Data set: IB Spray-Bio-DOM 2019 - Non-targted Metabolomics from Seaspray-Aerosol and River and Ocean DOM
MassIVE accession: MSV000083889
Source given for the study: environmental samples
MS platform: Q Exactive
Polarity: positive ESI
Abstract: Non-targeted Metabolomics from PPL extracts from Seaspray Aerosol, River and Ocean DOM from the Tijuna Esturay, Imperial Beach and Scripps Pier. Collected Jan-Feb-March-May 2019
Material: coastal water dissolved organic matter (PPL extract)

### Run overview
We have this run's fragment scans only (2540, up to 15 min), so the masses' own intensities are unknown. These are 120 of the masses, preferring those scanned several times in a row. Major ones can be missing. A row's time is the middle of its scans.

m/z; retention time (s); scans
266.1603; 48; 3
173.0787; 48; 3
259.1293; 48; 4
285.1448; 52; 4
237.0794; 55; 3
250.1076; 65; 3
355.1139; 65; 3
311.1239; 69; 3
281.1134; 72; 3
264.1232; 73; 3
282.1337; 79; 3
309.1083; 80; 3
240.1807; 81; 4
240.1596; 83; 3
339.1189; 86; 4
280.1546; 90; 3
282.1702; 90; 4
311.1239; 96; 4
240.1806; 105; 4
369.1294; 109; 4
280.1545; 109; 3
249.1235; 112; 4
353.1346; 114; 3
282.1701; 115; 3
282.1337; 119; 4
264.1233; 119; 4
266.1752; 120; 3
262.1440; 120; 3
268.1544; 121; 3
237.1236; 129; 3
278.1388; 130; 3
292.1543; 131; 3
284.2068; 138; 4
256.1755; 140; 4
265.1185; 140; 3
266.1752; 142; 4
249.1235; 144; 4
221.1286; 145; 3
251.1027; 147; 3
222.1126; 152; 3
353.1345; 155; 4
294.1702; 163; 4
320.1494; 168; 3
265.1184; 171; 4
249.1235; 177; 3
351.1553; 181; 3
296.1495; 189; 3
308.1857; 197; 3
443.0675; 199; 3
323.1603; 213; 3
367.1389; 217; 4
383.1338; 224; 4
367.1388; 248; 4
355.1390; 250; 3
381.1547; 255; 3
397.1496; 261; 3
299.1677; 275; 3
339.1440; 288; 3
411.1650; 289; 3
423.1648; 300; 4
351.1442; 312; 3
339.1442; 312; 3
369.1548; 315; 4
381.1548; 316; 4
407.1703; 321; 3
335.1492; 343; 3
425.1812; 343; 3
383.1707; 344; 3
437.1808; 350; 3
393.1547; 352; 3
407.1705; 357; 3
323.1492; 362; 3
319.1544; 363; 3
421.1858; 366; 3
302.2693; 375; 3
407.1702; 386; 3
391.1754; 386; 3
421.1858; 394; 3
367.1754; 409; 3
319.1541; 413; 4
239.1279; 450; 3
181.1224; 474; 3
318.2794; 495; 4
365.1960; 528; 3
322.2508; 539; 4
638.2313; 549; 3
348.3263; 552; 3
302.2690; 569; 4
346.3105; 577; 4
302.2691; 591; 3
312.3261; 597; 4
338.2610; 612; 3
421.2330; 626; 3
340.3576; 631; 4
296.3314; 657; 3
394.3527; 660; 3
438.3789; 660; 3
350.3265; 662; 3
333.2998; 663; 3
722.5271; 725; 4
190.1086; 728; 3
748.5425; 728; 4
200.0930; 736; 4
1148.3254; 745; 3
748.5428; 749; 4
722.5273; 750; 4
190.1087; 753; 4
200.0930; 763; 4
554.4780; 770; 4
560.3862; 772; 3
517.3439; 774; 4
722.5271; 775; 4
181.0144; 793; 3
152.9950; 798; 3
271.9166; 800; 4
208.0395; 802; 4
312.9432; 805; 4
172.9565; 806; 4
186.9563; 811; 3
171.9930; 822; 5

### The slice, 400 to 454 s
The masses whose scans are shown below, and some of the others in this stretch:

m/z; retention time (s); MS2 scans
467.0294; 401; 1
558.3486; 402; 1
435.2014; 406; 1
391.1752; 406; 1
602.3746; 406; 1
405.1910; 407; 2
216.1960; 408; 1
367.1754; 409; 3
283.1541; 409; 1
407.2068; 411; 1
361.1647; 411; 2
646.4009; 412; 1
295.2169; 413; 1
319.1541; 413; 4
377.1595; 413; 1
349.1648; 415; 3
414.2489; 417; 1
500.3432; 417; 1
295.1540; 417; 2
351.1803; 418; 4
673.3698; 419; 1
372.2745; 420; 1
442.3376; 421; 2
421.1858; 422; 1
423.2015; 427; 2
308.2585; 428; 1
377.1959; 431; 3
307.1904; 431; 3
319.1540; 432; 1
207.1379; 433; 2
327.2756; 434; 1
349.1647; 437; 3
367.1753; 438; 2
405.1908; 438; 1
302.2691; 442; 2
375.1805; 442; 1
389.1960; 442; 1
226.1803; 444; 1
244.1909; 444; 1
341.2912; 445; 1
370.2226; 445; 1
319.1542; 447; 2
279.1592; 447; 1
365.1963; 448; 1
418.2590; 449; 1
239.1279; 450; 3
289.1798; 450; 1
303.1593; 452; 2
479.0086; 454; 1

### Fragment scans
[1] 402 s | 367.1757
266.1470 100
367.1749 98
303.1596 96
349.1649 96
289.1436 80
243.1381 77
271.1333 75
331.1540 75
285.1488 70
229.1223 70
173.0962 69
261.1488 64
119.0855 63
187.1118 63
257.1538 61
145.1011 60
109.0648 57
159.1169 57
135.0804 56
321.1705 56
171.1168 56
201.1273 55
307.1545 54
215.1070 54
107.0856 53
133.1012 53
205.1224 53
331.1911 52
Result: Ion C19H27O7+, likely [M+H]+ of C19H26O7; structure open. (p = 0.93).
Peak formulas, by exact mass:
m/z 107.0856 C8H11+
m/z 109.0648 C7H9O+
m/z 119.0855 C9H11+
m/z 133.1012 C10H13+
m/z 135.0804 C9H11O+
m/z 145.1011 C11H13+
m/z 159.1169 C12H15+
m/z 171.1168 C13H15+
m/z 173.0962 C12H13O+
m/z 187.1118 C13H15O+
m/z 201.1273 C14H17O+
m/z 205.1224 C13H17O2+
m/z 215.1070 C14H15O2+
m/z 229.1223 C15H17O2+
m/z 243.1381 C16H19O2+
m/z 257.1538 C17H21O2+
m/z 261.1488 C16H21O3+
m/z 271.1333 C17H19O3+
m/z 285.1488 C18H21O3+
m/z 289.1436 C17H21O4+ loss of C2H6O3
m/z 303.1596 C18H23O4+ loss of CH2O2 + H2O
m/z 307.1545 C17H23O5+ loss of C2H4O2
m/z 321.1705 C18H25O5+ loss of CH2O2
m/z 331.1540 C19H23O5+ loss of 2 H2O
m/z 349.1649 C19H25O6+ loss of H2O
m/z 367.1749 C19H27O7+ (precursor)

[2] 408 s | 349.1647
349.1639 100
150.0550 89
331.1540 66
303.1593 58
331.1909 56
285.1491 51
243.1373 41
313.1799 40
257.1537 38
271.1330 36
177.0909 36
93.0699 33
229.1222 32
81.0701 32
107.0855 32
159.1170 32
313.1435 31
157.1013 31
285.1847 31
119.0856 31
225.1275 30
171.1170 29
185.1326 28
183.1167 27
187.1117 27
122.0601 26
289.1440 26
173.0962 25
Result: Ion C19H25O6+, likely [M+H]+ of C19H24O6; structure open. (p = 0.78).
Peak formulas, by exact mass:
m/z 81.0701 C6H9+
m/z 93.0699 C7H9+
m/z 107.0855 C8H11+
m/z 119.0856 C9H11+
m/z 157.1013 C12H13+
m/z 159.1170 C12H15+
m/z 171.1170 C13H15+
m/z 173.0962 C12H13O+
m/z 177.0909 C11H13O2+
m/z 183.1167 C14H15+
m/z 185.1326 C14H17+
m/z 187.1117 C13H15O+
m/z 225.1275 C16H17O+
m/z 229.1222 C15H17O2+
m/z 243.1373 C16H19O2+
m/z 257.1537 C17H21O2+ loss of C2H4O4
m/z 271.1330 C17H19O3+ loss of C2H6O3
m/z 285.1491 C18H21O3+ loss of CH2O2 + H2O
m/z 289.1440 C17H21O4+ loss of C2H4O2
m/z 303.1593 C18H23O4+ loss of CH2O2
m/z 313.1435 C19H21O4+ loss of 2 H2O
m/z 331.1540 C19H23O5+ loss of H2O
m/z 349.1639 C19H25O6+ (precursor)

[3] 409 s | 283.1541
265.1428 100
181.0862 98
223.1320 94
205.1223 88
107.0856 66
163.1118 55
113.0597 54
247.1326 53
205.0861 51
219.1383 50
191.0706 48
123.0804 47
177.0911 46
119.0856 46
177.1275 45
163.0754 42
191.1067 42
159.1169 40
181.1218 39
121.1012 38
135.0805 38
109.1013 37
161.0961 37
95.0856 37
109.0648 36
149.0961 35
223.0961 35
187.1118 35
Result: Ion C15H23O5+, likely [M+H]+ of C15H22O5; structure open. (p = 0.89).
Peak formulas, by exact mass:
m/z 95.0856 C7H11+
m/z 107.0856 C8H11+
m/z 109.0648 C7H9O+
m/z 109.1013 C8H13+
m/z 113.0597 C6H9O2+
m/z 119.0856 C9H11+
m/z 121.1012 C9H13+
m/z 123.0804 C8H11O+
m/z 135.0805 C9H11O+
m/z 149.0961 C10H13O+
m/z 159.1169 C12H15+
m/z 161.0961 C11H13O+
m/z 163.0754 C10H11O2+
m/z 163.1118 C11H15O+
m/z 177.0911 C11H13O2+
m/z 177.1275 C12H17O+
m/z 181.0862 C10H13O3+
m/z 181.1218 C11H17O2+
m/z 187.1118 C13H15O+
m/z 191.1067 C12H15O2+ loss of C3H8O3
m/z 205.0861 C12H13O3+
m/z 205.1223 C13H17O2+ loss of C2H6O3
m/z 219.1383 C14H19O2+ loss of CH2O2 + H2O
m/z 223.0961 C12H15O4+ loss of C3H8O
m/z 247.1326 C15H19O3+ loss of 2 H2O
m/z 265.1428 C15H21O4+ loss of H2O

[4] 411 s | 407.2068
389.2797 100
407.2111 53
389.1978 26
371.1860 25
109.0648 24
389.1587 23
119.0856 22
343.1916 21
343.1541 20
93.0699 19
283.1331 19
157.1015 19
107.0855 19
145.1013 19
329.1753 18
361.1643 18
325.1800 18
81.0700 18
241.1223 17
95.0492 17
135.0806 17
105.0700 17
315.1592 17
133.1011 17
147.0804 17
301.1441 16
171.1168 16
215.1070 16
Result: Ion C22H31O7+, likely [M+H]+ of C22H30O7; structure open. (p = 0.83).
Peak formulas, by exact mass:
m/z 81.0700 C6H9+
m/z 93.0699 C7H9+
m/z 95.0492 C6H7O+
m/z 105.0700 C8H9+
m/z 107.0855 C8H11+
m/z 109.0648 C7H9O+
m/z 119.0856 C9H11+
m/z 133.1011 C10H13+
m/z 135.0806 C9H11O+
m/z 145.1013 C11H13+
m/z 147.0804 C10H11O+
m/z 157.1015 C12H13+
m/z 171.1168 C13H15+
m/z 215.1070 C14H15O2+
m/z 241.1223 C16H17O2+
m/z 301.1441 C18H21O4+
m/z 315.1592 C19H23O4+ loss of C3H8O3
m/z 325.1800 C21H25O3+
m/z 329.1753 C20H25O4+ loss of C2H6O3
m/z 343.1541 C20H23O5+
m/z 343.1916 C21H27O4+ loss of CH2O2 + H2O
m/z 361.1643 C20H25O6+ loss of C2H6O
m/z 371.1860 C22H27O5+ loss of 2 H2O
m/z 407.2111 C22H31O7+ (precursor)

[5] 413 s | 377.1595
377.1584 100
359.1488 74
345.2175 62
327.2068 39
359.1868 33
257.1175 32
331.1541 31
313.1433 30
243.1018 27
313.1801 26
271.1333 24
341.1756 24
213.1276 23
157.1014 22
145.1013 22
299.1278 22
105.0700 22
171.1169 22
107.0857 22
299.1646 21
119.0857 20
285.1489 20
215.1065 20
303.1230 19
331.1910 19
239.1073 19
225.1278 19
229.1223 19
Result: Ion C20H25O7+, likely [M+H]+ of C20H24O7; structure open. (p = 0.77).
Peak formulas, by exact mass:
m/z 105.0700 C8H9+
m/z 107.0857 C8H11+
m/z 119.0857 C9H11+
m/z 145.1013 C11H13+
m/z 157.1014 C12H13+
m/z 171.1169 C13H15+
m/z 213.1276 C15H17O+
m/z 215.1065 C14H15O2+
m/z 225.1278 C16H17O+
m/z 229.1223 C15H17O2+
m/z 239.1073 C16H15O2+
m/z 243.1018 C15H15O3+
m/z 257.1175 C16H17O3+
m/z 271.1333 C17H19O3+
m/z 285.1489 C18H21O3+ loss of C2H4O4
m/z 299.1278 C18H19O4+ loss of C2H6O3
m/z 299.1646 C19H23O3+ loss of CH2O4
m/z 303.1230 C17H19O5+ loss of C3H6O2
m/z 313.1433 C19H21O4+ loss of CH2O2 + H2O
m/z 331.1541 C19H23O5+ loss of CH2O2
m/z 359.1488 C20H23O6+ loss of H2O
m/z 377.1584 C20H25O7+ (precursor)

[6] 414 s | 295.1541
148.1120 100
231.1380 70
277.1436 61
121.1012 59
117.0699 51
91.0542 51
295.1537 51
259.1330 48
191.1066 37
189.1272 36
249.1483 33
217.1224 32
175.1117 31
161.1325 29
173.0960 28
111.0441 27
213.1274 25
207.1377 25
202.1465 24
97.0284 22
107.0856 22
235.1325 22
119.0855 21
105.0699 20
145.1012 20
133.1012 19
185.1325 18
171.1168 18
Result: Ion C16H23O5+, likely [M+H]+ of C16H22O5; structure open. (p = 0.90).
Peak formulas, by exact mass:
m/z 91.0542 C7H7+
m/z 97.0284 C5H5O2+
m/z 105.0699 C8H9+
m/z 107.0856 C8H11+
m/z 111.0441 C6H7O2+
m/z 117.0699 C9H9+
m/z 119.0855 C9H11+
m/z 121.1012 C9H13+
m/z 133.1012 C10H13+
m/z 145.1012 C11H13+
m/z 161.1325 C12H17+
m/z 171.1168 C13H15+
m/z 173.0960 C12H13O+
m/z 175.1117 C12H15O+
m/z 185.1325 C14H17+
m/z 189.1272 C13H17O+
m/z 191.1066 C12H15O2+
m/z 207.1377 C13H19O2+ loss of C3H4O3
m/z 213.1274 C15H17O+
m/z 217.1224 C14H17O2+ loss of C2H6O3
m/z 231.1380 C15H19O2+ loss of CH2O2 + H2O
m/z 235.1325 C14H19O3+ loss of C2H4O2
m/z 249.1483 C15H21O3+ loss of CH2O2
m/z 259.1330 C16H19O3+ loss of 2 H2O
m/z 277.1436 C16H21O4+ loss of H2O
m/z 295.1537 C16H23O5+ (precursor)

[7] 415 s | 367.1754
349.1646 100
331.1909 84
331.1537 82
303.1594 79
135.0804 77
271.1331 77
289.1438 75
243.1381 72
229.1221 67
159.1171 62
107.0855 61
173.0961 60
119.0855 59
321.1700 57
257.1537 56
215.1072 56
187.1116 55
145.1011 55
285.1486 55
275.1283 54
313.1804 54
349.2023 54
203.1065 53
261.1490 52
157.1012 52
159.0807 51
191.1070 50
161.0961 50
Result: Ion C19H27O7+, likely [M+H]+ of C19H26O7; structure open. (p = 0.88).
Peak formulas, by exact mass:
m/z 107.0855 C8H11+
m/z 119.0855 C9H11+
m/z 135.0804 C9H11O+
m/z 145.1011 C11H13+
m/z 157.1012 C12H13+
m/z 159.0807 C11H11O+
m/z 159.1171 C12H15+
m/z 161.0961 C11H13O+
m/z 173.0961 C12H13O+
m/z 187.1116 C13H15O+
m/z 191.1070 C12H15O2+
m/z 203.1065 C13H15O2+
m/z 215.1072 C14H15O2+
m/z 229.1221 C15H17O2+
m/z 243.1381 C16H19O2+
m/z 257.1537 C17H21O2+
m/z 261.1490 C16H21O3+
m/z 271.1331 C17H19O3+
m/z 275.1283 C16H19O4+ loss of C3H8O3
m/z 285.1486 C18H21O3+
m/z 289.1438 C17H21O4+ loss of C2H6O3
m/z 303.1594 C18H23O4+ loss of CH2O2 + H2O
m/z 321.1700 C18H25O5+ loss of CH2O2
m/z 331.1537 C19H23O5+ loss of 2 H2O
m/z 349.1646 C19H25O6+ loss of H2O

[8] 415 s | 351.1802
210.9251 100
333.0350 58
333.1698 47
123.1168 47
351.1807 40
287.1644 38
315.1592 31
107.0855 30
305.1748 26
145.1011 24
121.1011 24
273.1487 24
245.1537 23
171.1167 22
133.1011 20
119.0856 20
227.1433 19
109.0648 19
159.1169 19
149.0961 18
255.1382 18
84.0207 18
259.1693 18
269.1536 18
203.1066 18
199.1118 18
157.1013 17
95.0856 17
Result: Ion C19H27O6+, likely [M+H]+ of C19H26O6; structure open. (p = 0.83).
Peak formulas, by exact mass:
m/z 95.0856 C7H11+
m/z 107.0855 C8H11+
m/z 109.0648 C7H9O+
m/z 119.0856 C9H11+
m/z 121.1011 C9H13+
m/z 123.1168 C9H15+
m/z 133.1011 C10H13+
m/z 145.1011 C11H13+
m/z 149.0961 C10H13O+
m/z 157.1013 C12H13+
m/z 159.1169 C12H15+
m/z 171.1167 C13H15+
m/z 199.1118 C14H15O+
m/z 203.1066 C13H15O2+
m/z 227.1433 C16H19O+
m/z 245.1537 C16H21O2+
m/z 255.1382 C17H19O2+
m/z 259.1693 C17H23O2+ loss of C2H4O4
m/z 269.1536 C18H21O2+
m/z 273.1487 C17H21O3+ loss of C2H6O3
m/z 287.1644 C18H23O3+ loss of CH2O2 + H2O
m/z 305.1748 C18H25O4+ loss of CH2O2
m/z 315.1592 C19H23O4+ loss of 2 H2O
m/z 333.1698 C19H25O5+ loss of H2O
m/z 351.1807 C19H27O6+ (precursor)

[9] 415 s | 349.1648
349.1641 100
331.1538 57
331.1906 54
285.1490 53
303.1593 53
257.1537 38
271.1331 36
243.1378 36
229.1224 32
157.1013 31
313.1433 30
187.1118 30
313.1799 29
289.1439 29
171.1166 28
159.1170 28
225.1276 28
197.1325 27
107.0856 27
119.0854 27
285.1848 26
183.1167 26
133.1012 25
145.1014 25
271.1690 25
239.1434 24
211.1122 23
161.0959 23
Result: Ion C19H25O6+, likely [M+H]+ of C19H24O6; structure open. (p = 0.87).
Peak formulas, by exact mass:
m/z 107.0856 C8H11+
m/z 119.0854 C9H11+
m/z 133.1012 C10H13+
m/z 145.1014 C11H13+
m/z 157.1013 C12H13+
m/z 159.1170 C12H15+
m/z 161.0959 C11H13O+
m/z 171.1166 C13H15+
m/z 183.1167 C14H15+
m/z 187.1118 C13H15O+
m/z 197.1325 C15H17+
m/z 211.1122 C15H15O+
m/z 225.1276 C16H17O+
m/z 229.1224 C15H17O2+
m/z 239.1434 C17H19O+
m/z 243.1378 C16H19O2+
m/z 257.1537 C17H21O2+ loss of C2H4O4
m/z 271.1331 C17H19O3+ loss of C2H6O3
m/z 271.1690 C18H23O2+ loss of CH2O4
m/z 285.1490 C18H21O3+ loss of CH2O2 + H2O
m/z 289.1439 C17H21O4+ loss of C2H4O2
m/z 303.1593 C18H23O4+ loss of CH2O2
m/z 313.1433 C19H21O4+ loss of 2 H2O
m/z 331.1538 C19H23O5+ loss of H2O
m/z 349.1641 C19H25O6+ (precursor)

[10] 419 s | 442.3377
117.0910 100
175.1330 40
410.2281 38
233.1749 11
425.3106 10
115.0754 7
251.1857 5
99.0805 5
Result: [M+NH4]+ of C21H44O8; best candidate, uncertain: PPG (7), CC(O)COC(C)COC(C)COC(C)COC(C)COC(C)COC(C)CO. (p = 0.64). Class: Organooxygen compounds.
Candidates for C21H44O8 [M+NH4]+, with the chance of each:
PPG (7), CC(O)COC(C)COC(C)COC(C)COC(C)COC(C)COC(C)CO, p=0.64
CC(O)COCC(C)OCC(C)OCC(C)OCC(C)OCC(C)OCC(C)O, p=0.04
something else, p=0.32
Peak formulas, by exact mass:
m/z 99.0805 C6H11O+
m/z 115.0754 C6H11O2+
m/z 117.0910 C6H13O2+
m/z 175.1330 C9H19O3+
m/z 233.1749 C12H25O4+
m/z 251.1857 C12H27O5+
m/z 425.3106 C21H45O8+ loss of NH3

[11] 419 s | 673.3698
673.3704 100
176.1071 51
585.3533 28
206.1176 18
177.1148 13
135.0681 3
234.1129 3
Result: Ranked ion formulas (unconfirmed): C36H53N2O10+, score 0.43. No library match.

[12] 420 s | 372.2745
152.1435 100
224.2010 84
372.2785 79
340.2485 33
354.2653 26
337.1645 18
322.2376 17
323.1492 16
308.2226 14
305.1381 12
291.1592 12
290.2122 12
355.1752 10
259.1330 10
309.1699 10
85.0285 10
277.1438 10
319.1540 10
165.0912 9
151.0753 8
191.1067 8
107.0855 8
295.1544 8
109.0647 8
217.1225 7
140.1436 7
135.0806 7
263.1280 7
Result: Mass differences fit H2O to 354.2653, CH4O to 340.2485. Ranked ion formulas (unconfirmed): C20H38NO5+, score 0.91. Top candidate: [M+H]+ of C20H37NO5. Assuming C20H38NO5+: assigned product ions: 340.2485 C19H34NO4+, 322.2376 C19H32NO3+, 308.2226 C18H30NO3+, 290.2122 C18H28NO2+, 224.2010 C14H26NO+, 191.1067 C12H15O2+, 165.0912 C10H13O2+, 152.1435 C10H18N+, 151.0753 C9H11O2+, 140.1436 C9H18N+, 135.0806 C9H11O+, 109.0647 C7H9O+, 107.0855 C8H11+, 85.0285 C4H5O2+. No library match.

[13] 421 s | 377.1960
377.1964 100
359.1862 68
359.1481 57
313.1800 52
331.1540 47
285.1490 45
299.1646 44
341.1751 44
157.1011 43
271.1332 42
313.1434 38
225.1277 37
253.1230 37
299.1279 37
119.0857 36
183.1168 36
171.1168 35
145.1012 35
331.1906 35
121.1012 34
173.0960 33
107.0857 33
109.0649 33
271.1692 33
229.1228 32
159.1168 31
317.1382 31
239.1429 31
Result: Ion C21H29O6+, likely [M+H]+ of C21H28O6; structure open. (p = 0.87).
Peak formulas, by exact mass:
m/z 107.0857 C8H11+
m/z 109.0649 C7H9O+
m/z 119.0857 C9H11+
m/z 121.1012 C9H13+
m/z 145.1012 C11H13+
m/z 157.1011 C12H13+
m/z 159.1168 C12H15+
m/z 171.1168 C13H15+
m/z 173.0960 C12H13O+
m/z 183.1168 C14H15+
m/z 225.1277 C16H17O+
m/z 229.1228 C15H17O2+
m/z 239.1429 C17H19O+
m/z 271.1332 C17H19O3+
m/z 271.1692 C18H23O2+
m/z 285.1490 C18H21O3+ loss of C3H8O3
m/z 299.1279 C18H19O4+
m/z 299.1646 C19H23O3+ loss of C2H6O3
m/z 313.1434 C19H21O4+
m/z 313.1800 C20H25O3+ loss of CH2O2 + H2O
m/z 317.1382 C18H21O5+ loss of C3H8O
m/z 331.1540 C19H23O5+ loss of C2H6O
m/z 331.1906 C20H27O4+ loss of CH2O2
m/z 341.1751 C21H25O4+ loss of 2 H2O
m/z 359.1862 C21H27O5+ loss of H2O
m/z 377.1964 C21H29O6+ (precursor)

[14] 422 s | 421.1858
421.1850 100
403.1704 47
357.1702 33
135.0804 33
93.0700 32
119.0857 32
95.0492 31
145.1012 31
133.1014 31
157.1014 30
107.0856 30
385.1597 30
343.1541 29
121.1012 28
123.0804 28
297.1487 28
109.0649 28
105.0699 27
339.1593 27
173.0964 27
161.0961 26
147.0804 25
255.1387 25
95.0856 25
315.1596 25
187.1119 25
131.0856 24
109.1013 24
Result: Ion C22H29O8+, likely [M+H]+ of C22H28O8; structure open. (p = 0.83).
Peak formulas, by exact mass:
m/z 93.0700 C7H9+
m/z 95.0492 C6H7O+
m/z 95.0856 C7H11+
m/z 105.0699 C8H9+
m/z 107.0856 C8H11+
m/z 109.0649 C7H9O+
m/z 109.1013 C8H13+
m/z 119.0857 C9H11+
m/z 121.1012 C9H13+
m/z 123.0804 C8H11O+
m/z 131.0856 C10H11+
m/z 133.1014 C10H13+
m/z 135.0804 C9H11O+
m/z 145.1012 C11H13+
m/z 147.0804 C10H11O+
m/z 157.1014 C12H13+
m/z 161.0961 C11H13O+
m/z 173.0964 C12H13O+
m/z 187.1119 C13H15O+
m/z 255.1387 C17H19O2+
m/z 297.1487 C19H21O3+
m/z 315.1596 C19H23O4+
m/z 339.1593 C21H23O4+
m/z 343.1541 C20H23O5+ loss of C2H6O3
m/z 357.1702 C21H25O5+ loss of CH2O2 + H2O
m/z 421.1850 C22H29O8+ (precursor)

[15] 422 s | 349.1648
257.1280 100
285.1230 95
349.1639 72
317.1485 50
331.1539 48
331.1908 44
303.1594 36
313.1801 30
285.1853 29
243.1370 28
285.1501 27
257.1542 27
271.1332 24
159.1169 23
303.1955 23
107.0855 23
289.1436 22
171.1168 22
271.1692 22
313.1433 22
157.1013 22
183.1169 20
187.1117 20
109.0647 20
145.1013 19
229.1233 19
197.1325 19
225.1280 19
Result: Ion C19H25O6+, likely [M+H]+ of C19H24O6; structure open. (p = 0.81).
Peak formulas, by exact mass:
m/z 107.0855 C8H11+
m/z 109.0647 C7H9O+
m/z 145.1013 C11H13+
m/z 157.1013 C12H13+
m/z 159.1169 C12H15+
m/z 171.1168 C13H15+
m/z 183.1169 C14H15+
m/z 187.1117 C13H15O+
m/z 197.1325 C15H17+
m/z 225.1280 C16H17O+
m/z 229.1233 C15H17O2+
m/z 257.1542 C17H21O2+ loss of C2H4O4
m/z 271.1332 C17H19O3+ loss of C2H6O3
m/z 271.1692 C18H23O2+ loss of CH2O4
m/z 289.1436 C17H21O4+ loss of C2H4O2
m/z 303.1594 C18H23O4+ loss of CH2O2
m/z 313.1433 C19H21O4+ loss of 2 H2O
m/z 331.1539 C19H23O5+ loss of H2O
m/z 349.1639 C19H25O6+ (precursor)

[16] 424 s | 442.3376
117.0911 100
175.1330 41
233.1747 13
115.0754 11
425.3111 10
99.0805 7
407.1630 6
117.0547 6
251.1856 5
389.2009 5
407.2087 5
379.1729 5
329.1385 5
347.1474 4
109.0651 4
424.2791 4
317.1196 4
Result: [M+NH4]+ of C21H44O8; best candidate, uncertain: PPG (7), CC(O)COC(C)COC(C)COC(C)COC(C)COC(C)COC(C)CO. (p = 0.63). Class: Organooxygen compounds.
Candidates for C21H44O8 [M+NH4]+, with the chance of each:
PPG (7), CC(O)COC(C)COC(C)COC(C)COC(C)COC(C)COC(C)CO, p=0.63
CC(O)COCC(C)OCC(C)OCC(C)OCC(C)OCC(C)OCC(C)O, p=0.04
something else, p=0.33
Peak formulas, by exact mass:
m/z 99.0805 C6H11O+
m/z 109.0651 C7H9O+
m/z 115.0754 C6H11O2+
m/z 117.0547 C5H9O3+
m/z 117.0911 C6H13O2+
m/z 175.1330 C9H19O3+
m/z 233.1747 C12H25O4+
m/z 251.1856 C12H27O5+
m/z 425.3111 C21H45O8+ loss of NH3

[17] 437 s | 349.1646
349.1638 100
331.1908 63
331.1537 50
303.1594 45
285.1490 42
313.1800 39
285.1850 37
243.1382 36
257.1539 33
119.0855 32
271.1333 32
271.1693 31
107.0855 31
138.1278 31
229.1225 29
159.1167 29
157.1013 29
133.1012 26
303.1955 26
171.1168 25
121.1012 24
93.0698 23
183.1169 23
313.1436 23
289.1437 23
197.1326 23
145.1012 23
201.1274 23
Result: Ion C19H25O6+, likely [M+H]+ of C19H24O6; structure open. (p = 0.87).
Peak formulas, by exact mass:
m/z 93.0698 C7H9+
m/z 107.0855 C8H11+
m/z 119.0855 C9H11+
m/z 121.1012 C9H13+
m/z 133.1012 C10H13+
m/z 145.1012 C11H13+
m/z 157.1013 C12H13+
m/z 159.1167 C12H15+
m/z 171.1168 C13H15+
m/z 183.1169 C14H15+
m/z 197.1326 C15H17+
m/z 201.1274 C14H17O+
m/z 229.1225 C15H17O2+
m/z 243.1382 C16H19O2+
m/z 257.1539 C17H21O2+ loss of C2H4O4
m/z 271.1333 C17H19O3+ loss of C2H6O3
m/z 271.1693 C18H23O2+ loss of CH2O4
m/z 285.1490 C18H21O3+ loss of CH2O2 + H2O
m/z 289.1437 C17H21O4+ loss of C2H4O2
m/z 303.1594 C18H23O4+ loss of CH2O2
m/z 313.1436 C19H21O4+ loss of 2 H2O
m/z 331.1537 C19H23O5+ loss of H2O
m/z 349.1638 C19H25O6+ (precursor)

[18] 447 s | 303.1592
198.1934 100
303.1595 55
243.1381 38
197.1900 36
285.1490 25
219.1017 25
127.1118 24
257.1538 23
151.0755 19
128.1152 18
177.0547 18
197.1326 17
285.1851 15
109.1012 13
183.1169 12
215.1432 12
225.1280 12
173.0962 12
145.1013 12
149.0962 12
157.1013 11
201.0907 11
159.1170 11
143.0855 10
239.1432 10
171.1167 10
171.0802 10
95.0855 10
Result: Composition C18H23O4+; not identified further. (p = 0.91).
Peak formulas, by exact mass:
m/z 95.0855 C7H11+
m/z 109.1012 C8H13+
m/z 127.1118 C8H15O+
m/z 143.0855 C11H11+
m/z 145.1013 C11H13+
m/z 149.0962 C10H13O+
m/z 151.0755 C9H11O2+
m/z 157.1013 C12H13+
m/z 159.1170 C12H15+
m/z 171.0802 C12H11O+
m/z 171.1167 C13H15+
m/z 173.0962 C12H13O+
m/z 177.0547 C10H9O3+
m/z 183.1169 C14H15+
m/z 197.1326 C15H17+
m/z 201.0907 C13H13O2+
m/z 215.1432 C15H19O+ loss of C3H4O3
m/z 219.1017 C13H15O3+ loss of C5H8O
m/z 225.1280 C16H17O+ loss of C2H6O3
m/z 239.1432 C17H19O+ loss of CH2O2 + H2O
m/z 243.1381 C16H19O2+ loss of C2H4O2
m/z 257.1538 C17H21O2+ loss of CH2O2
m/z 285.1490 C18H21O3+ loss of H2O
m/z 303.1595 C18H23O4+ (precursor)

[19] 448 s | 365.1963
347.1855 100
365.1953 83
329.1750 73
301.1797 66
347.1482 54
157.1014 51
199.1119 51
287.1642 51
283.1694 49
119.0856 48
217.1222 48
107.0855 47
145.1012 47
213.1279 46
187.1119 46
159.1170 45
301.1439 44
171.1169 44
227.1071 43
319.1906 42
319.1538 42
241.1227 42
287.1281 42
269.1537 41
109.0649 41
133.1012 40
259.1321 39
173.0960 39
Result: Ion C20H29O6+, likely [M+H]+ of C20H28O6; structure open. (p = 0.83).
Peak formulas, by exact mass:
m/z 107.0855 C8H11+
m/z 109.0649 C7H9O+
m/z 119.0856 C9H11+
m/z 133.1012 C10H13+
m/z 145.1012 C11H13+
m/z 157.1014 C12H13+
m/z 159.1170 C12H15+
m/z 171.1169 C13H15+
m/z 173.0960 C12H13O+
m/z 187.1119 C13H15O+
m/z 199.1119 C14H15O+
m/z 213.1279 C15H17O+
m/z 217.1222 C14H17O2+
m/z 259.1321 C16H19O3+
m/z 269.1537 C18H21O2+
m/z 283.1694 C19H23O2+
m/z 287.1281 C17H19O4+
m/z 287.1642 C18H23O3+ loss of C2H6O3
m/z 301.1439 C18H21O4+
m/z 301.1797 C19H25O3+ loss of CH2O2 + H2O
m/z 319.1538 C18H23O5+ loss of C2H6O
m/z 319.1906 C19H27O4+ loss of CH2O2
m/z 329.1750 C20H25O4+ loss of 2 H2O
m/z 347.1855 C20H27O5+ loss of H2O
m/z 365.1953 C20H29O6+ (precursor)

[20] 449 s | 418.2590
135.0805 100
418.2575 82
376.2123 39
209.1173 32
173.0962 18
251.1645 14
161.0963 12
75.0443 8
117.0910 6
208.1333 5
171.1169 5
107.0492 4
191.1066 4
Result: Composition C24H36NO5+; not identified further. (p = 1.00). Class: Benzene and substituted derivatives.
Peak formulas, by exact mass:
m/z 75.0443 C3H7O2+
m/z 107.0492 C7H7O+
m/z 117.0910 C6H13O2+
m/z 135.0805 C9H11O+
m/z 161.0963 C11H13O+
m/z 171.1169 C13H15+
m/z 173.0962 C12H13O+
m/z 191.1066 C12H15O2+
m/z 208.1333 C12H18NO2+
m/z 209.1173 C12H17O3+
m/z 251.1645 C15H23O3+
m/z 376.2123 C21H30NO5+ loss of C3H6
m/z 418.2575 C24H36NO5+ (precursor)

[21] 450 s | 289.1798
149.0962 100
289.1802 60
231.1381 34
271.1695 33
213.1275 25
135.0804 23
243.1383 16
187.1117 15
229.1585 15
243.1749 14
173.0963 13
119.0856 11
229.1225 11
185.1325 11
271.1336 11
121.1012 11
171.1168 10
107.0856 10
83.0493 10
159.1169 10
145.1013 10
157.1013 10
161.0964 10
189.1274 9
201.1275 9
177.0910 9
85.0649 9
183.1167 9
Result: Composition C18H25O3+; not identified further. (p = 1.00).
Peak formulas, by exact mass:
m/z 83.0493 C5H7O+
m/z 85.0649 C5H9O+
m/z 107.0856 C8H11+
m/z 119.0856 C9H11+
m/z 121.1012 C9H13+
m/z 135.0804 C9H11O+
m/z 145.1013 C11H13+
m/z 149.0962 C10H13O+
m/z 157.1013 C12H13+
m/z 159.1169 C12H15+
m/z 161.0964 C11H13O+
m/z 171.1168 C13H15+
m/z 173.0963 C12H13O+
m/z 177.0910 C11H13O2+
m/z 183.1167 C14H15+
m/z 185.1325 C14H17+
m/z 187.1117 C13H15O+
m/z 189.1274 C13H17O+
m/z 201.1275 C14H17O+ loss of C4H8O2
m/z 213.1275 C15H17O+ loss of C3H8O2
m/z 229.1225 C15H17O2+ loss of C3H8O
m/z 229.1585 C16H21O+ loss of C2H4O2
m/z 231.1381 C15H19O2+ loss of C3H6O
m/z 243.1383 C16H19O2+ loss of C2H6O
m/z 243.1749 C17H23O+ loss of CH2O2
m/z 271.1695 C18H23O2+ loss of H2O
m/z 289.1802 C18H25O3+ (precursor)

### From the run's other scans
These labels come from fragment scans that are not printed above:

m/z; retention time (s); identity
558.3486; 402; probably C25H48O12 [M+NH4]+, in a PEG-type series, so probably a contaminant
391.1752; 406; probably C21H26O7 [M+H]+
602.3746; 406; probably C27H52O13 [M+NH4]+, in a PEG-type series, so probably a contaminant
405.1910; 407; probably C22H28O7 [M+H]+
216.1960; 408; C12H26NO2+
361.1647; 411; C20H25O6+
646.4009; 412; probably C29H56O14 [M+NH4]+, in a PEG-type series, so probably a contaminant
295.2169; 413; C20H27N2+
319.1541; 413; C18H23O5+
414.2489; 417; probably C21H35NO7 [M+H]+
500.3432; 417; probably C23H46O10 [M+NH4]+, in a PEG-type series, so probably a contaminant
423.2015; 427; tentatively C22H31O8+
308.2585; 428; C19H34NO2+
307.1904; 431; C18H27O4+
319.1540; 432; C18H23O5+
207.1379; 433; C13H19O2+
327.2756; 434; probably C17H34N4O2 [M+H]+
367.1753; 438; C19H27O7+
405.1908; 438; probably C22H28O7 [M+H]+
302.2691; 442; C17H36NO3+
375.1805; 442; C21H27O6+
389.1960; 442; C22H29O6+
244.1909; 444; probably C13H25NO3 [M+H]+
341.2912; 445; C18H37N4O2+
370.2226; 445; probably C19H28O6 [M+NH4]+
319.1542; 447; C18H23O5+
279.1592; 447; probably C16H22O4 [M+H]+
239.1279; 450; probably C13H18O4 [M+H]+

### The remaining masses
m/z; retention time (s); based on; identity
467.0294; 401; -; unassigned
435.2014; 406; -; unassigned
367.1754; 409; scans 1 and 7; probably C19H26O7 [M+H]+
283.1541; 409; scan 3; probably C15H22O5 [M+H]+
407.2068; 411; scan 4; probably C22H30O7 [M+H]+
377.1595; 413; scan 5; probably C20H24O7 [M+H]+
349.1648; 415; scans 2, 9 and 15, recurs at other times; probably C19H24O6 [M+H]+ (perhaps background, or a peak's tail)
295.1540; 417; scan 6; probably C16H22O5 [M+H]+
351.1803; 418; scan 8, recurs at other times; probably C19H26O6 [M+H]+ (perhaps background, or a peak's tail)
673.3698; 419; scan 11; unassigned
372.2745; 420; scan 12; unassigned
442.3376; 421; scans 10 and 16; tentatively PPG (7), C21H44O8 [M+NH4]+, usually a lab contaminant
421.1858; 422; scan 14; probably C22H28O8 [M+H]+
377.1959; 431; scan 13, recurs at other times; probably C21H28O6 [M+H]+ (perhaps background, or a peak's tail)
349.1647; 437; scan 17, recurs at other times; probably C19H24O6 [M+H]+ (perhaps background, or a peak's tail)
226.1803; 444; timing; probably [M+H-H2O]+ of the molecule that gives 244.1909 (C13H25NO3)
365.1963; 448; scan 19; probably C20H28O6 [M+H]+
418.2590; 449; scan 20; C24H36NO5+
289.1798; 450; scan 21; C18H25O3+
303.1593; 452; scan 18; C18H23O4+
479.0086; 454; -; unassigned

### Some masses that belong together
- At 444 s, 2 masses probably come from one molecule, C13H25NO3: 244.1909 [M+H]+ and 226.1803 [M+H-H2O]+.